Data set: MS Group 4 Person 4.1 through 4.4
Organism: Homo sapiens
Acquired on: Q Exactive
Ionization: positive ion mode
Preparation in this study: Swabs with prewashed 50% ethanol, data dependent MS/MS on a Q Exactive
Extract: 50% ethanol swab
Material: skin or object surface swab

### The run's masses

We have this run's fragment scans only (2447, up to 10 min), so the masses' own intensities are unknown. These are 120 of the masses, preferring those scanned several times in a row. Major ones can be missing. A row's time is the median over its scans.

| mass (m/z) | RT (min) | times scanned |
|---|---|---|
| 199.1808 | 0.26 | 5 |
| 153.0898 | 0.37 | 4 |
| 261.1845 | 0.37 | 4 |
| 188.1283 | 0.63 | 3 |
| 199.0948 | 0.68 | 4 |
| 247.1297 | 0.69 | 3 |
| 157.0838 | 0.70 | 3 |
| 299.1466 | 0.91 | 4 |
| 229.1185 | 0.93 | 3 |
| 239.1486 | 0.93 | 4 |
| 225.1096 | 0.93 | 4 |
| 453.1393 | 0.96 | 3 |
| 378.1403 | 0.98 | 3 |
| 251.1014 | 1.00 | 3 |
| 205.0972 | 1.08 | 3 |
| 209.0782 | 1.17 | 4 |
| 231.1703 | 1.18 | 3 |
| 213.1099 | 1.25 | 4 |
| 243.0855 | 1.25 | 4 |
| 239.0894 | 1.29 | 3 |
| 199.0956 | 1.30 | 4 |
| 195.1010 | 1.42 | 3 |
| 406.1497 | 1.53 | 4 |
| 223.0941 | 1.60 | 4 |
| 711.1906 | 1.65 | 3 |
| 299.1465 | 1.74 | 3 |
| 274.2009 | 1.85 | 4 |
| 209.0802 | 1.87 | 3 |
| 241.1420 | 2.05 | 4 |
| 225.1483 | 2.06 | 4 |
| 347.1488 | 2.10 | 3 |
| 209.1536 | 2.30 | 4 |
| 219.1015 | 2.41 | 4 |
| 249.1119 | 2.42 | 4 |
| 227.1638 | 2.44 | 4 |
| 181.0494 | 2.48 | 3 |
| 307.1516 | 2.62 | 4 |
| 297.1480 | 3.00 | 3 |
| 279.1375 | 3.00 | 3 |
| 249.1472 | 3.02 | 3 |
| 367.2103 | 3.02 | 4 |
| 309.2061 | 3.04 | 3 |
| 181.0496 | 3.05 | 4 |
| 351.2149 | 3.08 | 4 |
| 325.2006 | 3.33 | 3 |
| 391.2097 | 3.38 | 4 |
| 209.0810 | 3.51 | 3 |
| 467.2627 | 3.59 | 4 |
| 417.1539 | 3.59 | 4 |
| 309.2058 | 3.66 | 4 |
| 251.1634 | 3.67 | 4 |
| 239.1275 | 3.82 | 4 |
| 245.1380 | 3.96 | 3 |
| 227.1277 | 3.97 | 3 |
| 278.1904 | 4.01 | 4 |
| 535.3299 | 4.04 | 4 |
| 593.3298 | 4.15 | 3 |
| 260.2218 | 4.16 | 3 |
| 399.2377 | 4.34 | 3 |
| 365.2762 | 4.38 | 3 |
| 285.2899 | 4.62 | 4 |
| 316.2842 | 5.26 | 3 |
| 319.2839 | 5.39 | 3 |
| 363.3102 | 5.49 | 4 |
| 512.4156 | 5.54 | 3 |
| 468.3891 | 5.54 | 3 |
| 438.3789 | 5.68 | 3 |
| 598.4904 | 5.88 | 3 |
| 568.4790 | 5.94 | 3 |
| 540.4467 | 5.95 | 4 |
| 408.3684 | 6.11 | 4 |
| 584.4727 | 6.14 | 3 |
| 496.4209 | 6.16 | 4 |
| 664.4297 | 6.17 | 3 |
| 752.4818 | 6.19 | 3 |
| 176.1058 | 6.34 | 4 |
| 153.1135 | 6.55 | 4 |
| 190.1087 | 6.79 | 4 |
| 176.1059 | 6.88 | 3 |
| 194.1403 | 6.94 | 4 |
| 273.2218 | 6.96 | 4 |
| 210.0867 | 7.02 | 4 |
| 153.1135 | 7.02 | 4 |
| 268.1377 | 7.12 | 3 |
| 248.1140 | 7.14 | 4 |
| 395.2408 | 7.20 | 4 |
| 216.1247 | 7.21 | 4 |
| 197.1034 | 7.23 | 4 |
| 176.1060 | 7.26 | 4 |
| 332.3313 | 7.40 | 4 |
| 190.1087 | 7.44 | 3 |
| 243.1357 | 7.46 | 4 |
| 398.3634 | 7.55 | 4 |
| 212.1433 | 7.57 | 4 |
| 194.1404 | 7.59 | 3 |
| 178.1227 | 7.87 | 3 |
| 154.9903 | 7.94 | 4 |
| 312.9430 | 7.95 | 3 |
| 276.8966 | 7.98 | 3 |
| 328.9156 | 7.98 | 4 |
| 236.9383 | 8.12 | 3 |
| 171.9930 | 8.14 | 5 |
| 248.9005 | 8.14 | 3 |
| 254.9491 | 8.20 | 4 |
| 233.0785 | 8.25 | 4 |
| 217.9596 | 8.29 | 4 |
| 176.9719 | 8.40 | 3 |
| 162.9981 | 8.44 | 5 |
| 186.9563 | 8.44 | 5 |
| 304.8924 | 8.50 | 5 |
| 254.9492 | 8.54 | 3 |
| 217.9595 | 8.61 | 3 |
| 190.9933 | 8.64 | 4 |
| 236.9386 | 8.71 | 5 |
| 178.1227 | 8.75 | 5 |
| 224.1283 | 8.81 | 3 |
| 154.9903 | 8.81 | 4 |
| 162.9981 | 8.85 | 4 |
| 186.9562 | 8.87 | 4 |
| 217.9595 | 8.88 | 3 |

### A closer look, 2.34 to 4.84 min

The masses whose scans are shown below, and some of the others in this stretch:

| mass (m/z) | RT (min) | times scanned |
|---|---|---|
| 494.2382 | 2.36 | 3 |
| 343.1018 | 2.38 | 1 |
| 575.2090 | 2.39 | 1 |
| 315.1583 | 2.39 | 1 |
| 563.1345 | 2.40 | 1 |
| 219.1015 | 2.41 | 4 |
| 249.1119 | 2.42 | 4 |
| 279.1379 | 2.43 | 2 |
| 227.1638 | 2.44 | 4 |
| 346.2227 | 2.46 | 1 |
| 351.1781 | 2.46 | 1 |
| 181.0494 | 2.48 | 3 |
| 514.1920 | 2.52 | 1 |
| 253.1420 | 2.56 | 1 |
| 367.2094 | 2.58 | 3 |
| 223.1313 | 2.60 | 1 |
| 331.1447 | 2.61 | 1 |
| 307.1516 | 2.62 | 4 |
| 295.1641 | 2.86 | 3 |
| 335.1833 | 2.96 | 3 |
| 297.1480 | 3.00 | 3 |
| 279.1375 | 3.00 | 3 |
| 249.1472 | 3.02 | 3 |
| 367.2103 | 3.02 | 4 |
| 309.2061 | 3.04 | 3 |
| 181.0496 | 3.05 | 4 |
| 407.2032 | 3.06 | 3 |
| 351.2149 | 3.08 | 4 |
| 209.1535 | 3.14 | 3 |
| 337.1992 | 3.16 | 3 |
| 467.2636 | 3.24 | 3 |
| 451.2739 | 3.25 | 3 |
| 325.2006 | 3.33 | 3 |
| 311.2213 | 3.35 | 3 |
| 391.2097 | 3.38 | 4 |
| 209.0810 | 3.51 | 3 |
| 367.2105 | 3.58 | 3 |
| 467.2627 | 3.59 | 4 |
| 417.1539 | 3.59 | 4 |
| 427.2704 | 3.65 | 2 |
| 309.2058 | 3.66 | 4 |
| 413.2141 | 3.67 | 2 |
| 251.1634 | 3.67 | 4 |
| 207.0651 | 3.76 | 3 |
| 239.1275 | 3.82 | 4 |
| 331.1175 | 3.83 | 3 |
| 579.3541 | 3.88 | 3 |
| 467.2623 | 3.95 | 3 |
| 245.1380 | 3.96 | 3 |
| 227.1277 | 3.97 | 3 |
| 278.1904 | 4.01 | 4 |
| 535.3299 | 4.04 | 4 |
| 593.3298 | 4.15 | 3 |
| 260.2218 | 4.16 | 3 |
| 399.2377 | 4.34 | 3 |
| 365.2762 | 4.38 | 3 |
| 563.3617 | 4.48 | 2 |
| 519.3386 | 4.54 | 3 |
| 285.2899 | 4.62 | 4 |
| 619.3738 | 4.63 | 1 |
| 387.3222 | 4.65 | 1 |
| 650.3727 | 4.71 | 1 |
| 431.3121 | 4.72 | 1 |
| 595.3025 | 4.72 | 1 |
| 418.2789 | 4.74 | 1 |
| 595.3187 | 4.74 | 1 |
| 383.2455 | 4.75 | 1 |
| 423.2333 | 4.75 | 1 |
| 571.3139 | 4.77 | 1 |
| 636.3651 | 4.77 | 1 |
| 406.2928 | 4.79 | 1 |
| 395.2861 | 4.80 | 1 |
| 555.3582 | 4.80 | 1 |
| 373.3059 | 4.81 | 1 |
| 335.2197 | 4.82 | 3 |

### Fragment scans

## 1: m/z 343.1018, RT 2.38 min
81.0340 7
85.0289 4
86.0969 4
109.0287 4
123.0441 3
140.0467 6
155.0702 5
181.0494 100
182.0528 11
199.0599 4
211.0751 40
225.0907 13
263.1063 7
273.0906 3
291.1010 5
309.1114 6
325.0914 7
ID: Tentatively COc1cc(C(=O)OCC2OC(O)C(O)C(O)C2O)cc(OC)c1O or a related isomer (C15H20O10, [M+H-H2O]+). Confidence 0.52.
Annotated peaks: 81.0340: C5H5O+ | 85.0289: C4H5O2+ | 155.0702: C8H11O3+ | 181.0494: C9H9O4+ | 211.0751: C14H11O2+ | 325.0914: C15H17O8+ loss of H2O
Structure candidates for C15H20O10 [M+H-H2O]+, most likely first: COc1cc(C(=O)OCC2OC(O)C(O)C(O)C2O)cc(OC)c1O 0.38 | Benzoic acid + 1O, 2MeO, O-Hex, COc1cc(C(=O)OC2OC(CO)C(O)C(O)C2O)cc(OC)c1O 0.06 | other 0.56

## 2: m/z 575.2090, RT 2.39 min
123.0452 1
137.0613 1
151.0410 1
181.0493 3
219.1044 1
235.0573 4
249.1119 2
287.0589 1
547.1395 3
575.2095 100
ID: Tentatively 5'-Methoxyisolariciresinol 3alpha-O-beta-glucopyranoside, COc1cc2c(cc1O)C(c1cc(OC)c(O)c(OC)c1)C(COC1OC(CO)C(O)C(O)C1O)C(CO)C2 or a related isomer (C27H36O12, [M+Na]+). Another ion of the same compound would help confirm this. Confidence 0.52.
Annotated peaks: 181.0493: C9H9O4+ | 235.0573: C10H12NaO5+ | 249.1119: C14H17O4+ | 575.2095: C27H36NaO12+ precursor

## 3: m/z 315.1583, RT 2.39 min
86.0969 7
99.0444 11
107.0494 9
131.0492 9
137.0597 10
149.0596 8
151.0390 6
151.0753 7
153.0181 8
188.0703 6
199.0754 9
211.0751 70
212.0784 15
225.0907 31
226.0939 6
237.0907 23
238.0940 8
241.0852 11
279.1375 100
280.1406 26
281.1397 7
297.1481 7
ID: Tentatively Oc1ccc2cc1Oc1ccc(cc1)CCC(O)CC(O)CC2 or a related isomer (C19H22O4, [M+H]+). Confidence 0.51.
Annotated peaks: 99.0444: C5H7O2+ | 107.0494: C7H7O+ | 131.0492: C9H7O+ | 137.0597: C8H9O2+ | 149.0596: C9H9O2+ | 151.0390: C8H7O3+ | 151.0753: C9H11O2+ | 153.0181: C7H5O4+ | 199.0754: C13H11O2+ | 211.0751: C14H11O2+ | 225.0907: C15H13O2+ loss of C4H10O2 | 237.0907: C16H13O2+ | 241.0852: C15H13O3+ loss of C4H10O | 279.1375: C19H19O2+ loss of 2 H2O | 297.1481: C19H21O3+ loss of H2O
Structure candidates for C19H22O4 [M+H]+, most likely first: Oc1ccc2cc1Oc1ccc(cc1)CCC(O)CC(O)CC2 0.25 | Oc1ccc2cc1Oc1ccc(cc1)CCCCC(O)C(O)C2 (in silico) 0.04 | Oc1ccc2cc1Oc1ccc(cc1)C(O)CCCC(O)CC2 0.04 | Oc1ccc2cc1Oc1ccc(cc1)C(O)CC(O)CCCC2 0.03 | other 0.64

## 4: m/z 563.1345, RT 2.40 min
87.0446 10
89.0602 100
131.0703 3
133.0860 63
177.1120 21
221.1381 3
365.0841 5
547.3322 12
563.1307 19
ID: Tentatively COc1cc(C(=O)OCC2OC(Oc3c(OC)cc(C(=O)O)cc3OC)C(O)C(O)C2O)cc(OC)c1O or a related isomer (C24H28O14, [M+Na]+). Confidence 0.52. Class: Tannins.
Annotated peaks: 87.0446: C4H7O2+ | 89.0602: C4H9O2+ | 133.0860: C6H13O3+ | 177.1120: C8H17O4+ | 365.0841: C15H18NaO9+
Structure candidates for C24H28O14 [M+Na]+, most likely first: COc1cc(C(=O)OCC2OC(Oc3c(OC)cc(C(=O)O)cc3OC)C(O)C(O)C2O)cc(OC)c1O 0.41 | COc1cc(C(=O)OCC2OC(OC(=O)c3cc(OC)c(O)c(OC)c3)C(O)C(O)C2O)cc(OC)c1O 0.12 | other 0.47

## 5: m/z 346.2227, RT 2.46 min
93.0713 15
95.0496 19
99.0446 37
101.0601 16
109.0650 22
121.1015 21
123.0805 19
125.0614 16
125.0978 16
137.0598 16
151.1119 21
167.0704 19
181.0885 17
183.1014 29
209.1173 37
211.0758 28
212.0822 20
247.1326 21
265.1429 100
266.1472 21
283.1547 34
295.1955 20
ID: Fragments with one fitting formula: 151.1119 C10H15O+, 123.0805 C8H11O+, 121.1015 C9H13+, 109.0650 C7H9O+, 101.0601 C5H9O2+, 99.0446 C5H7O2+, 95.0496 C6H7O+. Ranked ion formulas (unconfirmed): C17H32NO6+ 0.36. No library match.

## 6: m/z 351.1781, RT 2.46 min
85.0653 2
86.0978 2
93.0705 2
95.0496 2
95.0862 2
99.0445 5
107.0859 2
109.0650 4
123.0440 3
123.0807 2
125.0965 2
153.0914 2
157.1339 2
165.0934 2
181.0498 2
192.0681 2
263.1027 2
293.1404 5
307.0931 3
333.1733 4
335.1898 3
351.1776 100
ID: Fragments with one fitting formula: 157.1339 C8H17N2O+, 153.0914 C9H13O2+, 125.0965 C8H13O+, 123.0807 C8H11O+, 123.0440 C7H7O2+, 109.0650 C7H9O+, 107.0859 C8H11+, 99.0445 C5H7O2+, 95.0862 C7H11+, 95.0496 C6H7O+, 93.0705 C7H9+, 85.0653 C5H9O+. No formula scored well. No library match.

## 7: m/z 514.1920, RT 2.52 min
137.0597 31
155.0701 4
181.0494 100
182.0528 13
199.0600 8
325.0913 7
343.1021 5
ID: Tentatively COc1cc(CO)ccc1OC1OC(COC(=O)c2cc(OC)c(O)c(OC)c2)C(O)C(O)C1O or a related isomer (C23H28O12, [M+NH4]+). Confidence 0.58. Class: Tannins.
Annotated peaks: 137.0597: C8H9O2+ | 181.0494: C9H9O4+ | 199.0600: C9H11O5+ | 325.0913: C15H17O8+ | 343.1021: C15H19O9+

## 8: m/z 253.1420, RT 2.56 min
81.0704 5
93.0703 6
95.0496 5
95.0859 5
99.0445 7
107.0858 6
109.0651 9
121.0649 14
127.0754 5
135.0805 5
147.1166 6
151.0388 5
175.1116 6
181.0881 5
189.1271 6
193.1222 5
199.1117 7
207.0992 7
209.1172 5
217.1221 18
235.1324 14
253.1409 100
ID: Mass differences fit H2O to 235.1324, 2 H2O to 217.1221, 3 H2O to 199.1117, CH2O2 + H2O to 189.1271. Fragments with one fitting formula: 147.1166 C11H15+, 135.0805 C9H11O+, 127.0754 C7H11O2+, 121.0649 C8H9O+, 109.0651 C7H9O+, 107.0858 C8H11+, 99.0445 C5H7O2+, 95.0859 C7H11+, 95.0496 C6H7O+, 93.0703 C7H9+, 81.0704 C6H9+. No formula scored well. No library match.

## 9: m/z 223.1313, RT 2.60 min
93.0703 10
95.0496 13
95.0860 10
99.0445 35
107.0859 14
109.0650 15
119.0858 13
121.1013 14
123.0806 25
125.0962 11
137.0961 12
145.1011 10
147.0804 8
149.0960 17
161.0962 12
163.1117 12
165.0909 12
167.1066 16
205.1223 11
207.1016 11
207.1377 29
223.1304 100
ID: Fragments with one fitting formula: 163.1117 C11H15O+, 149.0960 C10H13O+, 145.1011 C11H13+, 137.0961 C9H13O+, 125.0962 C8H13O+, 123.0806 C8H11O+, 121.1013 C9H13+, 119.0858 C9H11+, 109.0650 C7H9O+, 107.0859 C8H11+, 99.0445 C5H7O2+, 95.0860 C7H11+. No formula scored well. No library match.

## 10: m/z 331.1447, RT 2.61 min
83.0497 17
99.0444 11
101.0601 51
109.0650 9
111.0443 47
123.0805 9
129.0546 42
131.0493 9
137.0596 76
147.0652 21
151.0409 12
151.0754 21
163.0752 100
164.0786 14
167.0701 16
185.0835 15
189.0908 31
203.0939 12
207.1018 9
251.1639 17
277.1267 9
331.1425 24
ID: Fragments with one fitting formula: 129.0546 C6H9O3+, 123.0805 C8H11O+, 111.0443 C6H7O2+, 109.0650 C7H9O+, 101.0601 C5H9O2+, 99.0444 C5H7O2+, 83.0497 C5H7O+. Ranked ion formulas (unconfirmed): C18H20FN2O3+ 0.39. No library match.

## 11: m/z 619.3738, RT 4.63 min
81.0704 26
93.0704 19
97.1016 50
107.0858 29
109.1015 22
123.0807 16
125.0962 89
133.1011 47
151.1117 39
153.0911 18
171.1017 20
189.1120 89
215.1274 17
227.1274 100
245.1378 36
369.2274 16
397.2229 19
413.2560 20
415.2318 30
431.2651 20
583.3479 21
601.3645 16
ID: Mass differences fit H2O to 601.3645. Fragments with one fitting formula: 171.1017 C9H15O3+, 151.1117 C10H15O+, 133.1011 C10H13+, 125.0962 C8H13O+, 123.0807 C8H11O+, 109.1015 C8H13+, 107.0858 C8H11+, 97.1016 C7H13+, 93.0704 C7H9+, 81.0704 C6H9+. No formula scored well. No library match.

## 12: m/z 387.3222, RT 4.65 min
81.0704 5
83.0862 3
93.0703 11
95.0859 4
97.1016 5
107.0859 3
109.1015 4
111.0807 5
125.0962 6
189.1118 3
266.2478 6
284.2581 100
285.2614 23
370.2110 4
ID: Likely formula C21H42N2O4 ([M+H]+, ion C21H43N2O4+). Confidence 0.79. Class: Carboxylic acids and derivatives.
Annotated peaks: 81.0704: C6H9+ | 93.0703: C7H9+ | 97.1016: C7H13+ | 111.0807: C7H11O+ | 125.0962: C8H13O+ | 266.2478: C17H32NO+ | 284.2581: C17H34NO2+
Structure candidates for C21H42N2O4 [M+H]+, most likely first: CCCCCCCCCCCC(O)CC(=O)NCCC[N+](C)(C)CC(=O)[O-] (in silico) 0.07 | C[N+](C)(CCCNC(=O)CCCCCCCCCCCCCO)CC(=O)[O-] (in silico) 0.03 | other 0.90

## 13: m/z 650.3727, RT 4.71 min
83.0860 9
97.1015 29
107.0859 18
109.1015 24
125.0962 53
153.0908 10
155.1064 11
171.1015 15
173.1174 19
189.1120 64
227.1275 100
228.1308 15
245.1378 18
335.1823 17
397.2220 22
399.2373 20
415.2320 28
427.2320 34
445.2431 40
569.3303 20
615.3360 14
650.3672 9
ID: Ion formula probably C31H56NO13+.
Annotated peaks: 83.0860: C6H11+ | 97.1015: C7H13+ | 107.0859: C8H11+ | 109.1015: C8H13+ | 125.0962: C8H13O+ | 153.0908: C9H13O2+ | 155.1064: C9H15O2+ | 171.1015: C9H15O3+ | 173.1174: C9H17O3+ | 189.1120: C9H17O4+ | 227.1275: C12H19O4+ | 245.1378: C12H21O5+ | 397.2220: C21H33O7+ | 399.2373: C21H35O7+ | 415.2320: C21H35O8+ | 427.2320: C22H35O8+ | 445.2431: C22H37O9+ | 569.3303: C30H49O10+ | 615.3360: C31H51O12+ loss of H2O + NH3

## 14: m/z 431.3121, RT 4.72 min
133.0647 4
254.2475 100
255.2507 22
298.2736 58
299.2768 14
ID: Ranked ion formulas (unconfirmed): C22H43N2O6+ 0.24. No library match.

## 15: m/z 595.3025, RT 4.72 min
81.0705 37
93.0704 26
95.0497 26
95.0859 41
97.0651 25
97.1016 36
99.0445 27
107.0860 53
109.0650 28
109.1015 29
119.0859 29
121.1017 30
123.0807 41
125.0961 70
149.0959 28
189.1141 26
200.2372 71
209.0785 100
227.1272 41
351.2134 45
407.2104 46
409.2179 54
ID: Fragments with one fitting formula: 149.0959 C10H13O+, 125.0961 C8H13O+, 123.0807 C8H11O+, 121.1017 C9H13+, 119.0859 C9H11+, 109.1015 C8H13+, 109.0650 C7H9O+, 107.0860 C8H11+, 99.0445 C5H7O2+, 97.1016 C7H13+, 97.0651 C6H9O+, 95.0859 C7H11+, 95.0497 C6H7O+, 93.0704 C7H9+, 81.0705 C6H9+. No formula scored well. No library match.

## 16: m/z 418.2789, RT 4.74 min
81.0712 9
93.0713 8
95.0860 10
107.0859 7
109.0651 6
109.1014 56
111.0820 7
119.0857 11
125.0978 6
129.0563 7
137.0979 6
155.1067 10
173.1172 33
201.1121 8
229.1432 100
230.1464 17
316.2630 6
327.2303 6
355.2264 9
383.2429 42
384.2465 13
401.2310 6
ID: Ion formula probably C21H40NO7+.
Annotated peaks: 95.0860: C7H11+ | 107.0859: C8H11+ | 109.0651: C7H9O+ | 109.1014: C8H13+ | 119.0857: C9H11+ | 155.1067: C9H15O2+ | 173.1172: C9H17O3+ | 201.1121: C10H17O4+ | 229.1432: C12H21O4+ | 383.2429: C21H35O6+ loss of H2O + NH3

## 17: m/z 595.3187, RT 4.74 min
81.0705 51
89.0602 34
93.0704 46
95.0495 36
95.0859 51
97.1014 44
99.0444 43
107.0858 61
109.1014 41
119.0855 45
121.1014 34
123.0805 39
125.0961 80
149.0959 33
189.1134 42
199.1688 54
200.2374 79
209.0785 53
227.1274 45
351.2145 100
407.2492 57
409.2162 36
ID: Fragments with one fitting formula: 149.0959 C10H13O+, 125.0961 C8H13O+, 123.0805 C8H11O+, 121.1014 C9H13+, 119.0855 C9H11+, 109.1014 C8H13+, 107.0858 C8H11+, 99.0444 C5H7O2+, 97.1014 C7H13+, 95.0859 C7H11+, 95.0495 C6H7O+, 93.0704 C7H9+, 89.0602 C4H9O2+, 81.0705 C6H9+. Commonly read as 89.0602 (polyethylene glycol unit), though other structures fit. No formula scored well. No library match.

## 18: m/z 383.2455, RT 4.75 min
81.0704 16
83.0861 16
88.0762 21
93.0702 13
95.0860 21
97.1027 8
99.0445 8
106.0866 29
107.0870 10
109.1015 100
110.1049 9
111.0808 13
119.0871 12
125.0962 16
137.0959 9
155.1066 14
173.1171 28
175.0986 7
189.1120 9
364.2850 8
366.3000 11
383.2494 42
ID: Ion formula probably C21H35O6+. Confidence 0.73.
Annotated peaks: 81.0704: C6H9+ | 83.0861: C6H11+ | 93.0702: C7H9+ | 95.0860: C7H11+ | 99.0445: C5H7O2+ | 109.1015: C8H13+ | 111.0808: C7H11O+ | 125.0962: C8H13O+ | 137.0959: C9H13O+ | 155.1066: C9H15O2+ | 173.1171: C9H17O3+ | 189.1120: C9H17O4+

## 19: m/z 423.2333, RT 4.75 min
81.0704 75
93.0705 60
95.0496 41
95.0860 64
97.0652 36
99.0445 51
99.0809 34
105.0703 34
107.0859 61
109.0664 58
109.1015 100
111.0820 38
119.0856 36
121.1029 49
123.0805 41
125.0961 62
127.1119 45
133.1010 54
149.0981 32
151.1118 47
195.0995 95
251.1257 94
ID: Fragments with one fitting formula: 151.1118 C10H15O+, 133.1010 C10H13+, 127.1119 C8H15O+, 125.0961 C8H13O+, 123.0805 C8H11O+, 119.0856 C9H11+, 109.1015 C8H13+, 107.0859 C8H11+, 105.0703 C8H9+, 99.0809 C6H11O+, 99.0445 C5H7O2+, 97.0652 C6H9O+, 95.0860 C7H11+, 95.0496 C6H7O+, 93.0705 C7H9+, 81.0704 C6H9+. No formula scored well. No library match.

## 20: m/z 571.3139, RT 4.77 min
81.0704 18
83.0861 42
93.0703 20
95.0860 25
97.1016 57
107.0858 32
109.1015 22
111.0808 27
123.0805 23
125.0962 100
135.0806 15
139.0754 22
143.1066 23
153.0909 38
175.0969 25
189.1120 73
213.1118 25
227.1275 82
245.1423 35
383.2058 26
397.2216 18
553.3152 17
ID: Fragments with one fitting formula: 143.1066 C8H15O2+, 135.0806 C9H11O+, 125.0962 C8H13O+, 123.0805 C8H11O+, 111.0808 C7H11O+, 109.1015 C8H13+, 107.0858 C8H11+, 97.1016 C7H13+, 95.0860 C7H11+, 93.0703 C7H9+, 83.0861 C6H11+, 81.0704 C6H9+. No formula scored well. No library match.

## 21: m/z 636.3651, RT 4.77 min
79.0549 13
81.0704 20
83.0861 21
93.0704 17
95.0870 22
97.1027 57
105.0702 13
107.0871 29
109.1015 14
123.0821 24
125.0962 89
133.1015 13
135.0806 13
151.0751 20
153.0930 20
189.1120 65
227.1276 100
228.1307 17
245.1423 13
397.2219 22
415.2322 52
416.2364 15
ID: Fragments with one fitting formula: 135.0806 C9H11O+, 133.1015 C10H13+, 125.0962 C8H13O+, 109.1015 C8H13+, 105.0702 C8H9+, 93.0704 C7H9+, 83.0861 C6H11+, 81.0704 C6H9+, 79.0549 C6H7+. No formula scored well. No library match.

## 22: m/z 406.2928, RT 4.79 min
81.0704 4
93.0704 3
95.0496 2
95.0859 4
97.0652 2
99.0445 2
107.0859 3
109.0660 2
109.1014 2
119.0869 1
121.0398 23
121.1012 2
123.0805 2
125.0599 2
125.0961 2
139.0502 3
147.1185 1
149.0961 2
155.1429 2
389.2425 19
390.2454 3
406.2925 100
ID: Fragments with one fitting formula: 155.1429 C10H19O+, 149.0961 C10H13O+, 139.0502 C6H7N2O2+, 125.0961 C8H13O+, 125.0599 C7H9O2+, 123.0805 C8H11O+, 121.1012 C9H13+, 109.1014 C8H13+, 107.0859 C8H11+, 99.0445 C5H7O2+, 97.0652 C6H9O+, 95.0859 C7H11+, 95.0496 C6H7O+, 93.0704 C7H9+, 81.0704 C6H9+. No formula scored well. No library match.

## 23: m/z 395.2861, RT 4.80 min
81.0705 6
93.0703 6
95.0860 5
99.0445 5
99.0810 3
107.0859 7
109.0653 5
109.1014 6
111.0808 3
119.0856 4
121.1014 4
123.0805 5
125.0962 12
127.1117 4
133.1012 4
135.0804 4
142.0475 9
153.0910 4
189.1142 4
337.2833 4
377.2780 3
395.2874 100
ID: Fragments with one fitting formula: 135.0804 C9H11O+, 133.1012 C10H13+, 127.1117 C8H15O+, 125.0962 C8H13O+, 123.0805 C8H11O+, 121.1014 C9H13+, 119.0856 C9H11+, 111.0808 C7H11O+, 109.1014 C8H13+, 109.0653 C7H9O+, 107.0859 C8H11+, 99.0810 C6H11O+, 99.0445 C5H7O2+, 95.0860 C7H11+, 93.0703 C7H9+, 81.0705 C6H9+. No formula scored well. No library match.

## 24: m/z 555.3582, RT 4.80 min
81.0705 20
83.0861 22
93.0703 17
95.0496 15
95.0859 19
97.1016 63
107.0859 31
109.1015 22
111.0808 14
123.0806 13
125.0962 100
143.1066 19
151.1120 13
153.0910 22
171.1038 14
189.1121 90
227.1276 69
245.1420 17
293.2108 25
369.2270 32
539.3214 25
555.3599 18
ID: Fragments with one fitting formula: 151.1120 C10H15O+, 143.1066 C8H15O2+, 125.0962 C8H13O+, 123.0806 C8H11O+, 111.0808 C7H11O+, 109.1015 C8H13+, 107.0859 C8H11+, 97.1016 C7H13+, 95.0859 C7H11+, 95.0496 C6H7O+, 93.0703 C7H9+, 83.0861 C6H11+, 81.0705 C6H9+. No formula scored well. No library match.

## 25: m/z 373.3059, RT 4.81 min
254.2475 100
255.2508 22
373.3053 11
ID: [M+H]+ of C20H40N2O4; probably CCCCCCCCCCCCCC(=O)NCCN(CCO)CC(=O)O or a near isomer. Confidence 0.81. Class: Carboxylic acids and derivatives.
Annotated peaks: 254.2475: C16H32NO+ | 373.3053: C20H41N2O4+ precursor

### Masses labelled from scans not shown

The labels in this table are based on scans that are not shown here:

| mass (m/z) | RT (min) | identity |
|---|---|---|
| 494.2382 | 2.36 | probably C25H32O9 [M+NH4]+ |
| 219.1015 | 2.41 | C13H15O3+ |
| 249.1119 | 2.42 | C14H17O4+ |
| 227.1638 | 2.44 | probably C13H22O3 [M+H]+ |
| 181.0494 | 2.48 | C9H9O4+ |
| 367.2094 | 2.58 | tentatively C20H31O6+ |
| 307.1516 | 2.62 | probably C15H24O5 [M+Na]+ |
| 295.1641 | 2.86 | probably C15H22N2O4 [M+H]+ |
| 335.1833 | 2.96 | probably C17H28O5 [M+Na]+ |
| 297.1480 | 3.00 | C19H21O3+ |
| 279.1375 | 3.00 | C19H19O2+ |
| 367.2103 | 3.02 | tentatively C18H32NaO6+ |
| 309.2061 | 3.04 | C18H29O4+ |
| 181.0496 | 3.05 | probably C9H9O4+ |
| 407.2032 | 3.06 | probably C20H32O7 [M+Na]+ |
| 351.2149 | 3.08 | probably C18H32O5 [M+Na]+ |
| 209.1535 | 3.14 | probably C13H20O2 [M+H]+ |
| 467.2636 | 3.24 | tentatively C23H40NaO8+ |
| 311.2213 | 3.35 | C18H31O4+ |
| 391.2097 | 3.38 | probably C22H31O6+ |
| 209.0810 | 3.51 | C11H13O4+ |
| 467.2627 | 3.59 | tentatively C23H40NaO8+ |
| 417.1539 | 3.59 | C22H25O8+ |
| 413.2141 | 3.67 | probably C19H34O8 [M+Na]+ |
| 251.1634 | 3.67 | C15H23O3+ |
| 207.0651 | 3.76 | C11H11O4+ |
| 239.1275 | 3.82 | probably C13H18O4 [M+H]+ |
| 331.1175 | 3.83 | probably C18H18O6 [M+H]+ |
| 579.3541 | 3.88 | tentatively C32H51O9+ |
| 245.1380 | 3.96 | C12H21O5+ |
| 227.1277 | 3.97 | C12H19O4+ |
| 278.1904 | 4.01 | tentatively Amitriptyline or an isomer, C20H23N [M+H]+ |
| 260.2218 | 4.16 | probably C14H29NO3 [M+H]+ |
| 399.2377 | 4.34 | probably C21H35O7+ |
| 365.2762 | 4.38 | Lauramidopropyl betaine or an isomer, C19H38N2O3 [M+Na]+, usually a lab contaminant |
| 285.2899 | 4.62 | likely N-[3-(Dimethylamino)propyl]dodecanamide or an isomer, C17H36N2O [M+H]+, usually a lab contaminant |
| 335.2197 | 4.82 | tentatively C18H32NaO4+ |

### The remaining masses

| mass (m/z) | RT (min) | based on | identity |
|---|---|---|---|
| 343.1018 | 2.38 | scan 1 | tentatively COc1cc(C(=O)OCC2OC(O)C(O)C(O)C2O)cc(OC)c1O or an isomer, C15H20O10 [M+H-H2O]+ |
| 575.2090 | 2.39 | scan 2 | tentatively 5'-Methoxyisolariciresinol 3alpha-O-beta-glucopyranoside or an isomer, C27H36O12 [M+Na]+ |
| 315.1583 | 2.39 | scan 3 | tentatively Oc1ccc2cc1Oc1ccc(cc1)CCC(O)CC(O)CC2 or an isomer, C19H22O4 [M+H]+ |
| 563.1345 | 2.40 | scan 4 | tentatively COc1cc(C(=O)OCC2OC(Oc3c(OC)cc(C(=O)O)cc3OC)C(O)C(O)C2O)cc(OC)c1O or an isomer, C24H28O14 [M+Na]+ |
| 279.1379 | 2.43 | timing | probably [M+H-2H2O]+ of the molecule that gives 315.1583 (tentatively Oc1ccc2cc1Oc1ccc(cc1)CCC(O)CC(O)CC2 or an isomer) |
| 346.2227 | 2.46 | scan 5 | unknown |
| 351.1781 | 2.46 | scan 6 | unknown |
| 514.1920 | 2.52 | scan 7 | tentatively COc1cc(CO)ccc1OC1OC(COC(=O)c2cc(OC)c(O)c(OC)c2)C(O)C(O)C1O or an isomer, C23H28O12 [M+NH4]+ |
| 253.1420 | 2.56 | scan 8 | unknown |
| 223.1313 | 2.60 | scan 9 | unknown |
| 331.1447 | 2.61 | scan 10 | unknown |
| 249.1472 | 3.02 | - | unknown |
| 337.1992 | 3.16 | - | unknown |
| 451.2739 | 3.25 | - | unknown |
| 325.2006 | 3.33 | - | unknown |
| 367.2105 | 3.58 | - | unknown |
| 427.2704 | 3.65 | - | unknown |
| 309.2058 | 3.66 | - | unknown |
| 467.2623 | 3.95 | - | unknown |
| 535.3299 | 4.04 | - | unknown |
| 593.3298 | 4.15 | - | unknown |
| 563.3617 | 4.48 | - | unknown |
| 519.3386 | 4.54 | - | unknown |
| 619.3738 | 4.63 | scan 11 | unknown |
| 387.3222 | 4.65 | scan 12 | probably C21H42N2O4 [M+H]+ |
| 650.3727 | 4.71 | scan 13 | tentatively C31H56NO13+ |
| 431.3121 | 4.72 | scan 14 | unknown |
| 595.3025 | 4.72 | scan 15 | unknown |
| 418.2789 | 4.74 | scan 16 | tentatively C21H40NO7+ |
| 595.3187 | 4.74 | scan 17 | unknown |
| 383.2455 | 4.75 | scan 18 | tentatively C21H35O6+ |
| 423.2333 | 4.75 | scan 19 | unknown |
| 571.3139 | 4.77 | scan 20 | unknown |
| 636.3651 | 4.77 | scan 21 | unknown |
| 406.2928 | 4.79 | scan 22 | unknown |
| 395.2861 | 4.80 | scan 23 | unknown |
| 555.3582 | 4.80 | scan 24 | unknown |
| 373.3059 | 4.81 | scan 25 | likely CCCCCCCCCCCCCC(=O)NCCN(CCO)CC(=O)O or an isomer, C20H40N2O4 [M+H]+, usually a lab contaminant |

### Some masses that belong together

- At 2.39 min, 2 masses probably come from one molecule, tentatively Oc1ccc2cc1Oc1ccc(cc1)CCC(O)CC(O)CC2 or an isomer (C19H22O4): 315.1583 [M+H]+ and 279.1379 [M+H-2H2O]+.